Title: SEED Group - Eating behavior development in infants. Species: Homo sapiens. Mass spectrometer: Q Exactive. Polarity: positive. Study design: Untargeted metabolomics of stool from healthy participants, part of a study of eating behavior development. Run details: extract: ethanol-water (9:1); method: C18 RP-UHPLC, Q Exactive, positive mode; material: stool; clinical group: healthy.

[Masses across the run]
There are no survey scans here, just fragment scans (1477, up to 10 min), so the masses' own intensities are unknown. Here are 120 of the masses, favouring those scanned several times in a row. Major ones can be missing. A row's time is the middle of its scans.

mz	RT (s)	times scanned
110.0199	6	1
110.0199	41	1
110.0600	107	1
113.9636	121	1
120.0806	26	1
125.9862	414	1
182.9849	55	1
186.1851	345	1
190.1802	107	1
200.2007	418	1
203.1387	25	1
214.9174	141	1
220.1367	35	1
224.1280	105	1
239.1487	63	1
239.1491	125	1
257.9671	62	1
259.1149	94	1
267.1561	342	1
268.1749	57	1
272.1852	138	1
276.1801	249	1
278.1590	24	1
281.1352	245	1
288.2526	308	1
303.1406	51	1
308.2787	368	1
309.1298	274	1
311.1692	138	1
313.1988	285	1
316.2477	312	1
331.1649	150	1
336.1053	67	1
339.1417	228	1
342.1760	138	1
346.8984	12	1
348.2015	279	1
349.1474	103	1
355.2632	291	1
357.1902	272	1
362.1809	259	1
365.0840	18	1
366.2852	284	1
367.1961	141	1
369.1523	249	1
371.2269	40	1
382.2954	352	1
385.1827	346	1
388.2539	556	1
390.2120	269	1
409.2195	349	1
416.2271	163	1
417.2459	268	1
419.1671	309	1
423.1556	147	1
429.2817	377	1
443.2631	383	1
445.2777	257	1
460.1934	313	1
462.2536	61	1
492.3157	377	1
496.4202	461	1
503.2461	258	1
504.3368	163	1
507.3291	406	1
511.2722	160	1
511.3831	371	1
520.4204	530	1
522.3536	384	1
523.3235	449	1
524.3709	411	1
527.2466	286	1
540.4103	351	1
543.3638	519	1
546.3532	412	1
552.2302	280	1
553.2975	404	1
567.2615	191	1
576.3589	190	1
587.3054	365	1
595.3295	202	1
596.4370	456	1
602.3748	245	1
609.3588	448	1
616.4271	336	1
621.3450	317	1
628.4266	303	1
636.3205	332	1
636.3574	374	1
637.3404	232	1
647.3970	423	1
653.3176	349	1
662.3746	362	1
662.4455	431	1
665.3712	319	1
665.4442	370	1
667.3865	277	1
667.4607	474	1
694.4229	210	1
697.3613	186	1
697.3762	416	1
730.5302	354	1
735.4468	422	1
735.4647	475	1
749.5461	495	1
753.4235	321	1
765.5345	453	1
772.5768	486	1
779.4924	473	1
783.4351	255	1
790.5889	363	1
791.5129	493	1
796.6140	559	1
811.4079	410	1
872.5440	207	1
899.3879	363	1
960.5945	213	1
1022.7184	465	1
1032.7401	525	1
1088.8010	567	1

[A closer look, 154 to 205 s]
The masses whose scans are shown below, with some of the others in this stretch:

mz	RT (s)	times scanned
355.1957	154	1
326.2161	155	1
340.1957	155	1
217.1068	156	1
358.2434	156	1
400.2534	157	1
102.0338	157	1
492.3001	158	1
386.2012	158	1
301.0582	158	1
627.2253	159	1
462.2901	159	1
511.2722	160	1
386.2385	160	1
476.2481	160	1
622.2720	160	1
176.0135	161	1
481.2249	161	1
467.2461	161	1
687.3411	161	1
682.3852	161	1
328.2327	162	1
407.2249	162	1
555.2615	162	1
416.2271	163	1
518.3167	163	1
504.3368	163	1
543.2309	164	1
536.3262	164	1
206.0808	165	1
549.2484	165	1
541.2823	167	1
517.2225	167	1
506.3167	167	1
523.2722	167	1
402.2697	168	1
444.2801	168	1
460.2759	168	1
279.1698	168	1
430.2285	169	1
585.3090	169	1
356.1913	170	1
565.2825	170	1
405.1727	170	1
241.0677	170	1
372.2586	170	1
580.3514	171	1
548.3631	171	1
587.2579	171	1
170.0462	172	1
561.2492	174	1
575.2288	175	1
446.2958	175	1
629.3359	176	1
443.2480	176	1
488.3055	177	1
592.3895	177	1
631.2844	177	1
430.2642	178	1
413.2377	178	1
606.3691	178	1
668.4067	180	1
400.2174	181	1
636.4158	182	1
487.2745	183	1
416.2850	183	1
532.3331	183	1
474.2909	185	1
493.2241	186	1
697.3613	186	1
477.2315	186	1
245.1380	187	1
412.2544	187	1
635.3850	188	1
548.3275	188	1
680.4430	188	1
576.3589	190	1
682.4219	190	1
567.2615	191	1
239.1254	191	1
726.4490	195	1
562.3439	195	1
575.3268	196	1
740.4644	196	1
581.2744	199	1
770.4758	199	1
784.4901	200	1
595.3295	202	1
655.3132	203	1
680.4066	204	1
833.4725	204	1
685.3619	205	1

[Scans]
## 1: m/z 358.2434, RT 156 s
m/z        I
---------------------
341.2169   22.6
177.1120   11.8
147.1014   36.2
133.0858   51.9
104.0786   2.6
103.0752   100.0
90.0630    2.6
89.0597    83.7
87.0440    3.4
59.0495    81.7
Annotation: [M+NH4]+ of C15H32O8, probably COCCOCCOCCOCCOCCOCCOCCO. Class: Organooxygen compounds.
Annotated peaks:
- 59.0495: C3H7O+
- 89.0597: C4H9O2+
- 103.0752: C5H11O2+ (piece *CCOCCOC)
- 147.1014: C7H15O3+ (piece *CCOCCOCCOC)
- 177.1120: C8H17O4+
- 341.2169: C15H33O8+
Candidates for C15H32O8 [M+NH4]+, with the chance of each:
- COCCOCCOCCOCCOCCOCCOCCO, p=0.75
- not listed, p=0.25

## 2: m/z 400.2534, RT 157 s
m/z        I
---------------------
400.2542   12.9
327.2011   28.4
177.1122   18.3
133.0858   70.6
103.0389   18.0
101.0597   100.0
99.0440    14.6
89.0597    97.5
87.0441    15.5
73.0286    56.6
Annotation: Best ion formula, uncertain: C17H38NO9+.
Annotated peaks:
- 73.0286: C3H5O2+
- 87.0441: C4H7O2+
- 89.0597: C4H9O2+
- 99.0440: C5H7O2+
- 101.0597: C5H9O2+
- 103.0389: C4H7O3+
- 177.1122: C8H17O4+
- 327.2011: C14H31O8+
- 400.2542: precursor
Candidates for C17H34O9 [M+NH4]+, with the chance of each:
- CCOC(=O)CCOCCOCCOCCOCCOCCOCCO, p=0.46
- not listed, p=0.54

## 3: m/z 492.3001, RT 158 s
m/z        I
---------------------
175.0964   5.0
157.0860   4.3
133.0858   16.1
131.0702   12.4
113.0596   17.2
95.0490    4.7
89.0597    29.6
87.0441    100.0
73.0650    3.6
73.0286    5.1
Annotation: [M+NH4]+ of C20H42O12; a weak lead is OCCOCCOCCOCCOCCOOCCOCCOCCOCCOCCO or something close to it. Class: Organooxygen compounds.
Annotated peaks:
- 73.0286: C3H5O2+
- 87.0441: C4H7O2+
- 89.0597: C4H9O2+
- 95.0490: C6H7O+
- 113.0596: C6H9O2+
- 131.0702: C6H11O3+
- 157.0860: C8H13O3+
- 175.0964: C8H15O4+
Candidates for C20H42O12 [M+NH4]+, with the chance of each:
- OCCOCCOCCOCCOCCOOCCOCCOCCOCCOCCO, p=0.20
- not listed, p=0.80

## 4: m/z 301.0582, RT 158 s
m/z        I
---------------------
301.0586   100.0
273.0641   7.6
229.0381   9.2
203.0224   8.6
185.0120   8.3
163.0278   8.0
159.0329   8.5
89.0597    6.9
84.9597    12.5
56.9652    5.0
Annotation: Reads as metal adduct ion.

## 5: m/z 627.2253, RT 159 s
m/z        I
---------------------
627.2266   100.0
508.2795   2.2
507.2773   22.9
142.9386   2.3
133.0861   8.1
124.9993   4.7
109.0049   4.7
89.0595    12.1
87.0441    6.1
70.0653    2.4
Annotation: Low-mass fragments fit 89.0595 C4H9O2+, 87.0441 C4H7O2+, 70.0653 C4H8N+. Possible markers: 89.0595 (polyethylene glycol unit).

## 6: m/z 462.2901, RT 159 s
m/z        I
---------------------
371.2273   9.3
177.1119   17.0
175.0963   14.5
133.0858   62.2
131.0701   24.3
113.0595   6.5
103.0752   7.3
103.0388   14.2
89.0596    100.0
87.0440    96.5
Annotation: [M+NH4]+ of C19H40O11; a weak lead is OCCOCCOCCOCCOCCOCCOCCOCCOCCOCO or something close to it.
Annotated peaks:
- 87.0440: C4H7O2+
- 89.0596: C4H9O2+
- 103.0388: C4H7O3+
- 103.0752: C5H11O2+
- 113.0595: C6H9O2+
- 131.0701: C6H11O3+
- 175.0963: C8H15O4+
- 177.1119: C8H17O4+
- 371.2273: C16H35O9+

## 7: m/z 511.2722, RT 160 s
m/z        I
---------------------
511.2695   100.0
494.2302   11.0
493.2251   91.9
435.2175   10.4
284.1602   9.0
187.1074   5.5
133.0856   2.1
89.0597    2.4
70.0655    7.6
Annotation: Ion formula C21H44NaO12+; adduct and structure open. This ion alone may not settle the call.

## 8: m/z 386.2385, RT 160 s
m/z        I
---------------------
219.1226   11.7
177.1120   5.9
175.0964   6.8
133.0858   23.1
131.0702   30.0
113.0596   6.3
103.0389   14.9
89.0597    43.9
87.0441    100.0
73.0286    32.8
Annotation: C16H36NO9+; most likely C16H32O9 as [M+NH4]+. No structure assigned.
Annotated peaks:
- 73.0286: C3H5O2+
- 87.0441: C4H7O2+
- 89.0597: C4H9O2+
- 103.0389: C4H7O3+
- 113.0596: C6H9O2+
- 131.0702: C6H11O3+
- 175.0964: C8H15O4+
- 177.1120: C8H17O4+
Candidates for C16H32O9 [M+NH4]+, with the chance of each:
- COC(=O)CCOCCOCCOCCOCCOCCOCCO, p=0.09
- CCOC(=O)COCCOCCOCCOCCOCCOCCO, p=0.05
- not listed, p=0.86

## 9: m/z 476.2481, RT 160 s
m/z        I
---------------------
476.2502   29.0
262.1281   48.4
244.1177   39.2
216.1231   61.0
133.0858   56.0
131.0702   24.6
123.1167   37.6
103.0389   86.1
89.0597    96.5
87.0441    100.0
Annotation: Formula candidates: C22H38NO10+, score 0.84. Assuming C22H38NO10+: assigned product ions: 262.1281 C11H20NO6+, 244.1177 C11H18NO5+, 216.1231 C10H18NO4+, 131.0702 C6H11O3+, 123.1167 C9H15+, 103.0389 C4H7O3+, 89.0597 C4H9O2+, 87.0441 C4H7O2+.

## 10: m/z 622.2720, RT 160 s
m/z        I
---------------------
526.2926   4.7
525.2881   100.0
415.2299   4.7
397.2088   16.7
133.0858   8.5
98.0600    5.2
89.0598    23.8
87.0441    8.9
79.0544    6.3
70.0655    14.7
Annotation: Best ion formula, uncertain: C22H49NNaO15S+. This ion alone may not settle the call.
Annotated peaks:
- 70.0655: C4H8N+
- 79.0544: C6H7+
- 87.0441: C4H7O2+
- 89.0598: C4H9O2+
- 98.0600: C5H8NO+
- 525.2881: C22H46NaO12+

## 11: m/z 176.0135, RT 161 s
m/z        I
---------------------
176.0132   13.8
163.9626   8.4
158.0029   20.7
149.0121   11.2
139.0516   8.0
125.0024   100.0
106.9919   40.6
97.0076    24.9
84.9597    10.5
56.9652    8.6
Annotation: Reads as calcium adduct ion (CaC6H6N3O+).

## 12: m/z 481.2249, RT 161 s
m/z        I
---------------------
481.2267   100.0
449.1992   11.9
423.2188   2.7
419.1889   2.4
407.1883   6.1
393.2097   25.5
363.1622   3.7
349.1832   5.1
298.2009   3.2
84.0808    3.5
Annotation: Mass differences fit CH4O to 449.1992, C5H8O4 to 349.1832. Low-mass fragments fit 84.0808 C5H10N+.

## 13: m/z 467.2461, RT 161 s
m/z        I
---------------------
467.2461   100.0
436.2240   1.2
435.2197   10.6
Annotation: Appears at about the same time as scan 6, and the two masses fit one molecule, C19H40O11, as [M+NH4]+ there and [M+Na]+ here. [M+Na]+ of C19H40O11; a weak lead is OCCOCCOCCOCCOCCOCCOCCOCCOCCOCO or something close to it. This ion alone may not settle the call.
Annotated peaks:
- 435.2197: C18H36NaO10+
- 467.2461: precursor

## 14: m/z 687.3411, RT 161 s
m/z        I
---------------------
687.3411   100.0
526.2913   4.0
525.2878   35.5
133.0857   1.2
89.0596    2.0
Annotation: C28H56NaO17+; most likely C28H56O17 as [M+Na]+. No structure assigned.
Annotated peaks:
- 89.0596: C4H9O2+
- 525.2878: C22H46NaO12+
- 687.3411: precursor
Candidates for C28H56O17 [M+Na]+, with the chance of each:
- OCCOCCOCCOCCOCCOCCOCCOCCOCCOCCOCCOC1OC(CO)C(O)C(O)C1O (in silico), p=0.18
- not listed, p=0.82

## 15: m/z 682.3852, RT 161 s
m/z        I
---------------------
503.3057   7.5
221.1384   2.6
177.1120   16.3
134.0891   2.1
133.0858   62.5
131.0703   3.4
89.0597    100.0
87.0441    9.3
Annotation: Comes out with scan 14, and the two masses fit one molecule, C28H56O17, as [M+Na]+ there and [M+NH4]+ here. That would make the ion C28H60NO17+.
Annotated peaks:
- 87.0441: C4H7O2+
- 89.0597: C4H9O2+
- 177.1120: C8H17O4+
- 503.3057: C22H47O12+
Candidates for C28H56O17 [M+NH4]+, with the chance of each:
- OCCOCCOCCOCCOCCOCCOCCOCCOCCOCCOCCOC1OC(CO)C(O)C(O)C1O (in silico), p=0.16
- not listed, p=0.84

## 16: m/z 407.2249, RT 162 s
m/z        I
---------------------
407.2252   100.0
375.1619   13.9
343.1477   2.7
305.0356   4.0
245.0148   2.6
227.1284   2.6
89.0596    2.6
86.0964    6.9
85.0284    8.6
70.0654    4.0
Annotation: Best ion formula, uncertain: C18H32N4NaO5+. This ion alone may not settle the call.
Annotated peaks:
- 70.0654: C4H8N+
- 85.0284: C4H5O2+
- 86.0964: C5H12N+
- 227.1284: C12H19O4+
- 407.2252: precursor

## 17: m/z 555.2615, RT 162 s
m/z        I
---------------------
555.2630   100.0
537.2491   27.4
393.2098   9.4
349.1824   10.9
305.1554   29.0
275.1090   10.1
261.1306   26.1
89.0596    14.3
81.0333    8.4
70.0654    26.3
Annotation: Mass differences fit C6H10O5 to 393.2098. Low-mass fragments fit 89.0596 C4H9O2+, 81.0333 C5H5O+, 70.0654 C4H8N+. Possible markers: 89.0596 (polyethylene glycol unit), 70.0654 (proline immonium).

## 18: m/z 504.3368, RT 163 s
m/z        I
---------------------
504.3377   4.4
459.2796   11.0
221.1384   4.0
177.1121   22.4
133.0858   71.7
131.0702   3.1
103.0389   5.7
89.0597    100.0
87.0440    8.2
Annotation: [M+NH4]+ of C22H46O11; best candidate, uncertain: CCOCCOCCOCCOCCOCCOCCOCCOCCOCCOCCO. Class: Organooxygen compounds.
Annotated peaks:
- 87.0440: C4H7O2+
- 89.0597: C4H9O2+
- 103.0389: C4H7O3+
- 177.1121: C8H17O4+
- 459.2796: C20H43O11+
- 504.3377: precursor
Candidates for C22H46O11 [M+NH4]+, with the chance of each:
- CCOCCOCCOCCOCCOCCOCCOCCOCCOCCOCCO, p=0.64
- OCCOCCOCCOCCOCCCCOCCOCCOCCOCCOCCO, p=0.03
- not listed, p=0.33

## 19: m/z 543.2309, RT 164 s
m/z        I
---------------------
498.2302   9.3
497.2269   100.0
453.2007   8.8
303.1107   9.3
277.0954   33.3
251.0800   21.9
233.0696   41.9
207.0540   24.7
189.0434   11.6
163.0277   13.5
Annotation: Best ion formula, uncertain: C26H36N2NaO9+. This ion alone may not settle the call.
Annotated peaks:
- 251.0800: C13H12N2NaO2+
- 277.0954: C15H14N2NaO2+
- 303.1107: C17H16N2NaO2+
- 497.2269: C25H34N2NaO7+

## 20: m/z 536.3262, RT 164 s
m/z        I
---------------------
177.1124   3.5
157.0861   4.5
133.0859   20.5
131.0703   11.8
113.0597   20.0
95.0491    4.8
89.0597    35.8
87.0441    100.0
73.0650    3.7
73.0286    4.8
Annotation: C22H50NO13+; most likely C22H46O13 as [M+NH4]+. No structure assigned. Class: Organooxygen compounds.
Annotated peaks:
- 73.0286: C3H5O2+
- 87.0441: C4H7O2+
- 89.0597: C4H9O2+
- 95.0491: C6H7O+
- 113.0597: C6H9O2+
- 131.0703: C6H11O3+
- 157.0861: C8H13O3+

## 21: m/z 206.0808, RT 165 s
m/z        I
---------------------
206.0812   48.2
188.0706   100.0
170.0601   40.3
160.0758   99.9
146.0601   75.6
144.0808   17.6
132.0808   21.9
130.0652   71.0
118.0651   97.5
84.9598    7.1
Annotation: Neutral formula C11H11NO3 ([M+H]+); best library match Indolelactic acid, SMILES O=C(O)C(O)Cc1c[nH]c2ccccc12. Isomers are not excluded. Compound class: Organoheterocyclic compounds > Indoles and derivatives.
Annotated peaks:
- 118.0651: C8H8N+ (piece *c1c[nH]c2ccccc12)
- 130.0652: C9H8N+ indolylmethyl (quinolinium)
- 132.0808: C9H10N+ (piece *Cc1c[nH]c2ccccc12)
- 144.0808: C10H10N+
- 146.0601: C9H8NO+
- 160.0758: C10H10NO+
- 170.0601: C11H8NO+
- 188.0706: C11H10NO2+
- 206.0812: precursor

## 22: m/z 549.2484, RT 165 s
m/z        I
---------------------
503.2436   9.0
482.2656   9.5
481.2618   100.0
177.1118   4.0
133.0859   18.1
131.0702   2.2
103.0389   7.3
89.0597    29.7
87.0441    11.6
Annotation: Low-mass fragments fit 103.0389 C4H7O3+, 89.0597 C4H9O2+, 87.0441 C4H7O2+. Possible markers: 89.0597 (polyethylene glycol unit). Formula candidates: C27H42NaO8S+, score 0.10.

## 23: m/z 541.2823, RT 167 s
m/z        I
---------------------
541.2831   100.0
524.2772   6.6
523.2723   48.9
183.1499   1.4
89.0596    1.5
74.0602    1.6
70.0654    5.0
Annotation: Elutes with scan 20, and the two masses fit one molecule, C22H46O13, as [M+NH4]+ there and [M+Na]+ here. Going by this scan only: Mass differences fit H2O to 523.2723. Low-mass fragments fit 70.0654 C4H8N+.

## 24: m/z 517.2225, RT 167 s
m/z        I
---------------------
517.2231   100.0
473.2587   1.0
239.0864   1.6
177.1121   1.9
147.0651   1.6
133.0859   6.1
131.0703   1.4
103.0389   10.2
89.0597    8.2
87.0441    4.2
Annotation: Formula candidates: C31H33O7+, score 0.69; C19H37N2O14+, score 0.19. If right, neutral C31H32O7, [M+H]+. Assuming C31H33O7+: assigned product ions: 239.0864 C19H11+, 147.0651 C6H11O4+, 131.0703 C6H11O3+, 103.0389 C4H7O3+, 87.0441 C4H7O2+.

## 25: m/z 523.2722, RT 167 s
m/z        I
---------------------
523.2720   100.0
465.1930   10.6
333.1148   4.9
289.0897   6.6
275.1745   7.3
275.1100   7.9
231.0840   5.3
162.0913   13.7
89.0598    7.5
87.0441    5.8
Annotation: Low-mass fragments fit 89.0598 C4H9O2+, 87.0441 C4H7O2+. Possible markers: 89.0598 (polyethylene glycol unit).

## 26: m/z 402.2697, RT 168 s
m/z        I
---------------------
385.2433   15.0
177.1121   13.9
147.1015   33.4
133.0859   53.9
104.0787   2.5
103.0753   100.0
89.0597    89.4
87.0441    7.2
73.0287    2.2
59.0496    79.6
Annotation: [M+NH4]+ of C17H36O9, probably COCCOCCOCCOCCOCCOCCOCCOCCO. Class: Organooxygen compounds.
Annotated peaks:
- 59.0496: C3H7O+
- 87.0441: C4H7O2+
- 89.0597: C4H9O2+
- 103.0753: C5H11O2+ (piece *CCOCCOC)
- 147.1015: C7H15O3+ (piece *CCOCCOCCOC)
- 177.1121: C8H17O4+
- 385.2433: C17H37O9+
Candidates for C17H36O9 [M+NH4]+, with the chance of each:
- COCCOCCOCCOCCOCCOCCOCCOCCO, p=0.76
- not listed, p=0.24

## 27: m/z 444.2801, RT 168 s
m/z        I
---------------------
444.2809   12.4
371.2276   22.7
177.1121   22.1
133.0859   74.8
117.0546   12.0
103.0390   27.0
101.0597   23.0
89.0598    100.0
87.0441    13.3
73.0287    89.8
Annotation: Best ion formula, uncertain: C19H42NO10+.
Annotated peaks:
- 73.0287: C3H5O2+
- 87.0441: C4H7O2+
- 89.0598: C4H9O2+
- 101.0597: C5H9O2+
- 103.0390: C4H7O3+
- 117.0546: C5H9O3+
- 177.1121: C8H17O4+
- 371.2276: C16H35O9+
- 444.2809: precursor
Candidates for C19H38O10 [M+NH4]+, with the chance of each:
- CCOC(=O)CCOCCOCCOCCOCCOCCOCCOCCO, p=0.45
- not listed, p=0.55

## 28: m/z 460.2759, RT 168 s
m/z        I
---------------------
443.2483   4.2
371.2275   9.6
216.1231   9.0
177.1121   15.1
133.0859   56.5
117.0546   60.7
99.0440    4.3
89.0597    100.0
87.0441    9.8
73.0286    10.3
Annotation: [M+NH4]+ of C19H38O11, probably COC(=O)COCCOCCOCCOCCOCCOCCOCCOCCO.
Annotated peaks:
- 73.0286: C3H5O2+
- 87.0441: C4H7O2+
- 89.0597: C4H9O2+ (piece *CCOCCO)
- 99.0440: C5H7O2+
- 117.0546: C5H9O3+
- 177.1121: C8H17O4+ (piece *CCOCCOCCOCCO)
- 216.1231: C10H18NO4+
- 371.2275: C16H35O9+
- 443.2483: C19H39O11+
Candidates for C19H38O11 [M+NH4]+, with the chance of each:
- COC(=O)COCCOCCOCCOCCOCCOCCOCCOCCO, p=0.71
- O=C(O)CCOCCOCCOCCOCCOCCOCCOCCOCCO, p=0.05
- not listed, p=0.24

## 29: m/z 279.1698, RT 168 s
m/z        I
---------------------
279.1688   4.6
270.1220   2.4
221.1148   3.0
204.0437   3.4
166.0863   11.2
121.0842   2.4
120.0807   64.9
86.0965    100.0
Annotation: [M+H]+ of C15H22N2O3; a weak lead is H-Leu-Phe-OH, CC(C)CC(N)C(=O)NC(Cc1ccccc1)C(=O)O or something close to it. Class: Carboxylic acids and derivatives.
Annotated peaks:
- 86.0965: C5H12N+
- 120.0807: C8H10N+
- 166.0863: C9H12NO2+
- 279.1688: precursor

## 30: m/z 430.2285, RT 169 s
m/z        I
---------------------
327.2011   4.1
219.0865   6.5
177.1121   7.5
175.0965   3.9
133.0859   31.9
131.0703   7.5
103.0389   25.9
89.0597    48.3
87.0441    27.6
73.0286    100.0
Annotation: C17H36NO11+; most likely C17H32O11 as [M+NH4]+. No structure assigned. Class: Carboxylic acids and derivatives.
Annotated peaks:
- 73.0286: C3H5O2+
- 87.0441: C4H7O2+
- 89.0597: C4H9O2+
- 103.0389: C4H7O3+
- 131.0703: C6H11O3+
- 177.1121: C8H17O4+
- 219.0865: C9H15O6+
- 327.2011: C14H31O8+
Candidates for C17H32O11 [M+NH4]+, with the chance of each:
- O=COCCOCCOCCOCCOCCOCCOCCOCC(=O)O (in silico), p=0.09
- COC(=O)COCCOCCOCCOCCOCCOCCOCC(=O)O, p=0.04
- not listed, p=0.87

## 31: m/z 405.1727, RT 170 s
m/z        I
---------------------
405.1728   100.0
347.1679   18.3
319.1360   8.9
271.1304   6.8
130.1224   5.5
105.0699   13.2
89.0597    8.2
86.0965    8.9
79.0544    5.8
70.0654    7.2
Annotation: Low-mass fragments fit 105.0699 C8H9+, 89.0597 C4H9O2+, 86.0965 C5H12N+, 79.0544 C6H7+, 70.0654 C4H8N+. Possible markers: 89.0597 (polyethylene glycol unit), 70.0654 (proline immonium).

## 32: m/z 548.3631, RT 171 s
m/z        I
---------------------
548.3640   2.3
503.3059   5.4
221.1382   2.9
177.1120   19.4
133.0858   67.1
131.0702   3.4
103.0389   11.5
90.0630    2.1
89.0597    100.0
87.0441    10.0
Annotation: C24H54NO12+; most likely C24H50O12 as [M+NH4]+. No structure assigned. Class: Organooxygen compounds.
Annotated peaks:
- 87.0441: C4H7O2+
- 89.0597: C4H9O2+
- 103.0389: C4H7O3+
- 177.1120: C8H17O4+
- 503.3059: C22H47O12+
- 548.3640: precursor
Candidates for C24H50O12 [M+NH4]+, with the chance of each:
- CCOCCOCCOCCOCCOCCOCCOCCOCCOCCOCCOCCO (in silico), p=0.13
- not listed, p=0.87

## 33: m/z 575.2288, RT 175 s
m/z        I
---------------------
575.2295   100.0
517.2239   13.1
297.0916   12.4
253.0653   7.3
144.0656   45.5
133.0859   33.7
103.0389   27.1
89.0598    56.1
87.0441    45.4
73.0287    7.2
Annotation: Formula candidates: C21H39N2O16+, score 0.73. Assuming C21H39N2O16+: assigned ions: 517.2239 C19H37N2O14+, 144.0656 C6H10NO3+, 103.0389 C4H7O3+, 89.0598 C4H9O2+, 87.0441 C4H7O2+, 73.0287 C3H5O2+.

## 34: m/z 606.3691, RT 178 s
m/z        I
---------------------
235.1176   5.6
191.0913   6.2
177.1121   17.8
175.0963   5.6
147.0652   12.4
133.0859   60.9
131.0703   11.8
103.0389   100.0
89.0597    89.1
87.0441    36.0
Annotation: C26H56NO14+; most likely C26H52O14 as [M+NH4]+. No structure assigned.
Annotated peaks:
- 87.0441: C4H7O2+
- 89.0597: C4H9O2+
- 103.0389: C4H7O3+
- 131.0703: C6H11O3+
- 147.0652: C6H11O4+
- 175.0963: C8H15O4+
- 177.1121: C8H17O4+
- 191.0913: C8H15O5+
- 235.1176: C10H19O6+
Candidates for C26H52O14 [M+NH4]+, with the chance of each:
- CCOC(=O)COCCOCCOCCOCCOCCOCCOCCOCCOCCOCCOCCO (in silico), p=0.11
- COC(=O)CCOCCOCCOCCOCCOCCOCCOCCOCCOCCOCCOCCO, p=0.06
- not listed, p=0.83

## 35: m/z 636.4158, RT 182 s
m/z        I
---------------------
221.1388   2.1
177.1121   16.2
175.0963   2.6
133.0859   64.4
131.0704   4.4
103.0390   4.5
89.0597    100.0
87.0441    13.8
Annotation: C28H62NO14+; most likely C28H58O14 as [M+NH4]+. No structure assigned. Class: Organooxygen compounds.
Annotated peaks:
- 87.0441: C4H7O2+
- 89.0597: C4H9O2+
- 103.0390: C4H7O3+
- 131.0704: C6H11O3+
- 177.1121: C8H17O4+
Candidates for C28H58O14 [M+NH4]+, with the chance of each:
- CCOCCOCCOCCOCCOCCOCCOCCOCCOCCOCCOCCOCCOCCO, p=0.19
- OCCOCCOCCOCCOCCOCCOCCCCOCCOCCOCCOCCOCCOCCO (in silico), p=0.13
- not listed, p=0.68

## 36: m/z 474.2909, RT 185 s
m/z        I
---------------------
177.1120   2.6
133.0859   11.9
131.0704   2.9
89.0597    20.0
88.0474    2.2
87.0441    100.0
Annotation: C20H44NO11+; most likely C20H40O11 as [M+NH4]+. No structure assigned. Class: Organooxygen compounds.
Annotated peaks:
- 87.0441: C4H7O2+
- 89.0597: C4H9O2+
Candidates for C20H40O11 [M+NH4]+, with the chance of each:
- CC(=O)OCCOCCOCCOCCOCCOCCOCCOCCOCCO (in silico), p=0.23
- not listed, p=0.77

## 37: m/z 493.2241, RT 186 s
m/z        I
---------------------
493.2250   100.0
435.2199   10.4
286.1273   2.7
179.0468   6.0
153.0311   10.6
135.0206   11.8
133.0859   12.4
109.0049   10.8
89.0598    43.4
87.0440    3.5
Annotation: C20H38NaO12+; most likely C20H38O12 as [M+Na]+. No structure assigned. This ion alone may not settle the call.
Annotated peaks:
- 87.0440: C4H7O2+
- 89.0598: C4H9O2+
- 435.2199: C18H36NaO10+
- 493.2250: precursor

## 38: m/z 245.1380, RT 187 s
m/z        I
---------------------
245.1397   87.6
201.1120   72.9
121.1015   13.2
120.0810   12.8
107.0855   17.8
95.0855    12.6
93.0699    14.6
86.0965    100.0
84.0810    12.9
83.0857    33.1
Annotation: Mass differences fit C6H10O5 to 83.0857. Low-mass fragments fit 121.1015 C9H13+, 120.0810 C8H10N+, 107.0855 C8H11+, 95.0855 C7H11+, 93.0699 C7H9+, 86.0965 C5H12N+, 84.0810 C5H10N+, 83.0857 C6H11+. Possible markers: 86.0965 (leucine or isoleucine immonium).

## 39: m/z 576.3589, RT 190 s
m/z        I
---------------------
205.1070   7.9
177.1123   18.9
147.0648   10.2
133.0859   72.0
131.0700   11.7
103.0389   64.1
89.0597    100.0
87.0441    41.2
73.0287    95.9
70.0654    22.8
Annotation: Ion formula C25H54NO13+; adduct and structure open. A better scan would help confirm this.
Annotated peaks:
- 73.0287: C3H5O2+
- 87.0441: C4H7O2+
- 89.0597: C4H9O2+
- 103.0389: C4H7O3+
- 131.0700: C6H11O3+
- 147.0648: C6H11O4+
- 177.1123: C8H17O4+
- 205.1070: C9H17O5+

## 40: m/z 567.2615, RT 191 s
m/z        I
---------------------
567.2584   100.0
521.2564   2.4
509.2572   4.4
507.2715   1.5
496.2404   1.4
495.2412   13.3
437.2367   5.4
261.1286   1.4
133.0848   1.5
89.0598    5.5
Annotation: Mass differences fit CH2O2 to 521.2564. Low-mass fragments fit 89.0598 C4H9O2+. Possible markers: 89.0598 (polyethylene glycol unit).

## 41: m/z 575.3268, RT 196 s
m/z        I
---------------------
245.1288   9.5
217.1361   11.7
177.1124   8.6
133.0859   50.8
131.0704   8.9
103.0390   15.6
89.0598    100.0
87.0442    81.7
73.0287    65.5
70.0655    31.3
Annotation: Low-mass fragments fit 131.0704 C6H11O3+, 103.0390 C4H7O3+, 89.0598 C4H9O2+, 87.0442 C4H7O2+, 73.0287 C3H5O2+, 70.0655 C4H8N+. Possible markers: 89.0598 (polyethylene glycol unit), 70.0655 (proline immonium).

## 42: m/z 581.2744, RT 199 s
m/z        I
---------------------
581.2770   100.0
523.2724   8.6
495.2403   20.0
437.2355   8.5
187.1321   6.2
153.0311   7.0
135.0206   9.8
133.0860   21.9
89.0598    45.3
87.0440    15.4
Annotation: Best ion formula, uncertain: C24H46NaO14+. This ion alone may not settle the call.
Annotated peaks:
- 87.0440: C4H7O2+
- 89.0598: C4H9O2+
- 187.1321: C10H19O3+
- 437.2355: C18H38NaO10+
- 495.2403: C20H40NaO12+
- 581.2770: precursor

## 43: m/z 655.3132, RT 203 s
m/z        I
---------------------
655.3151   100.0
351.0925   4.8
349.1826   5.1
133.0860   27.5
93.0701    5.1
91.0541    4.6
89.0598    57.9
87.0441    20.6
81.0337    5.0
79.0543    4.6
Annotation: Low-mass fragments fit 93.0701 C7H9+, 91.0541 C7H7+, 89.0598 C4H9O2+, 87.0441 C4H7O2+, 81.0337 C5H5O+, 79.0543 C6H7+. Possible markers: 89.0598 (polyethylene glycol unit).

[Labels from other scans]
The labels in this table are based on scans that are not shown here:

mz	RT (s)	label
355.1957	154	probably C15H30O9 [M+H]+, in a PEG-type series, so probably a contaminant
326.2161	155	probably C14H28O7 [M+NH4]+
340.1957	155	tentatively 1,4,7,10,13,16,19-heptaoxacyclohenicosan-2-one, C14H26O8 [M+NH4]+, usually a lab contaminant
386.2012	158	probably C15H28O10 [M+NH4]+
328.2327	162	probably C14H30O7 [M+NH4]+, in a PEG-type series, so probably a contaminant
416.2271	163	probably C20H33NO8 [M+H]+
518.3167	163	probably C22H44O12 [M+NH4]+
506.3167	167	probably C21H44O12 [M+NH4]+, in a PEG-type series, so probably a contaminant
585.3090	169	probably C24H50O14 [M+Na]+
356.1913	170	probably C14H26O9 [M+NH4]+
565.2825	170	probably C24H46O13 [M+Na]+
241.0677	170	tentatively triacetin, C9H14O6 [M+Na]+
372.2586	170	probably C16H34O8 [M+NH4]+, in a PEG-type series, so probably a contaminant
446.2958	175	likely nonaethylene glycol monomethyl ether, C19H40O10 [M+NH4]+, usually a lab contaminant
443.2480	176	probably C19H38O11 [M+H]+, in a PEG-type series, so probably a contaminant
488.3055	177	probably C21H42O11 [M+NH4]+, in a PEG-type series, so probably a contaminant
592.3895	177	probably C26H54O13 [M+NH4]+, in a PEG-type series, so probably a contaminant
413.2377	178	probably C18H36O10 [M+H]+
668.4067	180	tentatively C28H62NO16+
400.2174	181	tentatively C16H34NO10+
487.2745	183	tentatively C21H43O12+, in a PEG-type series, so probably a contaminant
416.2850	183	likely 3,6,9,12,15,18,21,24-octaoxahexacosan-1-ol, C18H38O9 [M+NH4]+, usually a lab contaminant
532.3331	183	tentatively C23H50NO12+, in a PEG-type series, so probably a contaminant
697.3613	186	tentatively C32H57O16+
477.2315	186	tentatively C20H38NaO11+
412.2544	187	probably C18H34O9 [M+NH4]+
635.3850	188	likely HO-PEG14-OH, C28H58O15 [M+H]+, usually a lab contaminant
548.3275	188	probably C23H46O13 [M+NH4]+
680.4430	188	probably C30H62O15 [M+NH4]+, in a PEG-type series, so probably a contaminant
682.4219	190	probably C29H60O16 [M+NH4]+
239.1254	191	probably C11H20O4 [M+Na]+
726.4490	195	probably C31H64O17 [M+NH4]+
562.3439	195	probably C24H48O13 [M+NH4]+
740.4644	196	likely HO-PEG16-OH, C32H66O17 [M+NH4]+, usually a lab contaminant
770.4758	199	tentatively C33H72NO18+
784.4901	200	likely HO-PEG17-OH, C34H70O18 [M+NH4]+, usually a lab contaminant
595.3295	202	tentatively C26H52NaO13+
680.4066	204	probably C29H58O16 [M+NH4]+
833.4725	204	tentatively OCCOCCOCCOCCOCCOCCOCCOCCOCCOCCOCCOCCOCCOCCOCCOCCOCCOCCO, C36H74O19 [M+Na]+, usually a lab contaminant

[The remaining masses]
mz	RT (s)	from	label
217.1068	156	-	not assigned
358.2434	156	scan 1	likely COCCOCCOCCOCCOCCOCCOCCO, C15H32O8 [M+NH4]+, usually a lab contaminant
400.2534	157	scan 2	tentatively C17H38NO9+, in a PEG-type series, so probably a contaminant
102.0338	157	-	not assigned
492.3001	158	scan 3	tentatively OCCOCCOCCOCCOCCOOCCOCCOCCOCCOCCO or an isomer, C20H42O12 [M+NH4]+, usually a lab contaminant
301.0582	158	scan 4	probably a metal adduct ion
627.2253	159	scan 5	not assigned
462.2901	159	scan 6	tentatively OCCOCCOCCOCCOCCOCCOCCOCCOCCOCO or an isomer, C19H40O11 [M+NH4]+, usually a lab contaminant
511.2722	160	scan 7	probably C21H44NaO12+
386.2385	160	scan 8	probably C16H32O9 [M+NH4]+
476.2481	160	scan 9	not assigned
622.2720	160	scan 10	tentatively C22H49NNaO15S+
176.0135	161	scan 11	probably a calcium adduct ion
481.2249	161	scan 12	not assigned
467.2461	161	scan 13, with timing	probably [M+Na]+ of the molecule that gives 462.2901 (tentatively OCCOCCOCCOCCOCCOCCOCCOCCOCCOCO or an isomer), usually a lab contaminant
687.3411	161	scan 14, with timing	probably [M+Na]+ of the molecule that gives 682.3852 (C28H56O17)
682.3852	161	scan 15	probably C28H56O17 [M+NH4]+
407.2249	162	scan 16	tentatively C18H32N4NaO5+
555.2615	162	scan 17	not assigned
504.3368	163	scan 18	tentatively CCOCCOCCOCCOCCOCCOCCOCCOCCOCCOCCO, C22H46O11 [M+NH4]+, usually a lab contaminant
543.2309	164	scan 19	tentatively C26H36N2NaO9+
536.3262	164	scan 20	probably C22H46O13 [M+NH4]+, in a PEG-type series, so probably a contaminant
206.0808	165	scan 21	putatively Indolelactic acid, C11H11NO3 [M+H]+
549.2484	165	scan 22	not assigned
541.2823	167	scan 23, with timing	probably [M+Na]+ of the molecule that gives 536.3262 (C22H46O13), in a PEG-type series, so probably a contaminant
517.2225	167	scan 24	not assigned
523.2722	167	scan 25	not assigned
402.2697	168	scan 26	likely COCCOCCOCCOCCOCCOCCOCCOCCO, C17H36O9 [M+NH4]+, usually a lab contaminant
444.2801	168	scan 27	tentatively C19H42NO10+, in a PEG-type series, so probably a contaminant
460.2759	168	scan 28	likely COC(=O)COCCOCCOCCOCCOCCOCCOCCOCCO, C19H38O11 [M+NH4]+, usually a lab contaminant
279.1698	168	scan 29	tentatively H-Leu-Phe-OH or an isomer, C15H22N2O3 [M+H]+
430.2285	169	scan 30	probably C17H32O11 [M+NH4]+
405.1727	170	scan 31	not assigned
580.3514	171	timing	probably [M+NH4]+ of the molecule that gives 585.3090 (C24H50O14)
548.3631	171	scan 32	probably C24H50O12 [M+NH4]+, in a PEG-type series, so probably a contaminant
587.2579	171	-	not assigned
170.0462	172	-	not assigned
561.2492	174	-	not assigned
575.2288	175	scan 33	not assigned
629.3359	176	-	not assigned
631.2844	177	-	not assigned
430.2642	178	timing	probably [M+NH4]+ of the molecule that gives 413.2377 (C18H36O10)
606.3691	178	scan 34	probably C26H52O14 [M+NH4]+
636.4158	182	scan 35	probably C28H58O14 [M+NH4]+, in a PEG-type series, so probably a contaminant
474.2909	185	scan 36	probably C20H40O11 [M+NH4]+
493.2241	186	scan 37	probably C20H38O12 [M+Na]+
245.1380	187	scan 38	not assigned
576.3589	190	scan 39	probably C25H54NO13+, in a PEG-type series, so probably a contaminant
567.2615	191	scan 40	not assigned
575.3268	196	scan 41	not assigned
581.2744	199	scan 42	tentatively C24H46NaO14+
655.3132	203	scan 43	not assigned
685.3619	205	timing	probably [M+Na]+ of the molecule that gives 680.4066 (C29H58O16)

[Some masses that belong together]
- At 159 s, 2 masses probably come from one molecule, tentatively OCCOCCOCCOCCOCCOCCOCCOCCOCCOCO or an isomer (C19H40O11), usually a lab contaminant: 462.2901 [M+NH4]+ and 467.2461 [M+Na]+.
- At 161 s, 2 masses probably come from one molecule, C28H56O17: 682.3852 [M+NH4]+ and 687.3411 [M+Na]+.
- At 164 s, 2 masses probably come from one molecule, C22H46O13, in a PEG-type series, so probably a contaminant: 536.3262 [M+NH4]+ and 541.2823 [M+Na]+.
- At 169 s, 2 masses probably come from one molecule, C24H50O14: 585.3090 [M+Na]+ and 580.3514 [M+NH4]+.
- At 178 s, 2 masses probably come from one molecule, C18H36O10: 413.2377 [M+H]+ and 430.2642 [M+NH4]+.
- At 204 s, 2 masses probably come from one molecule, C29H58O16: 680.4066 [M+NH4]+ and 685.3619 [M+Na]+.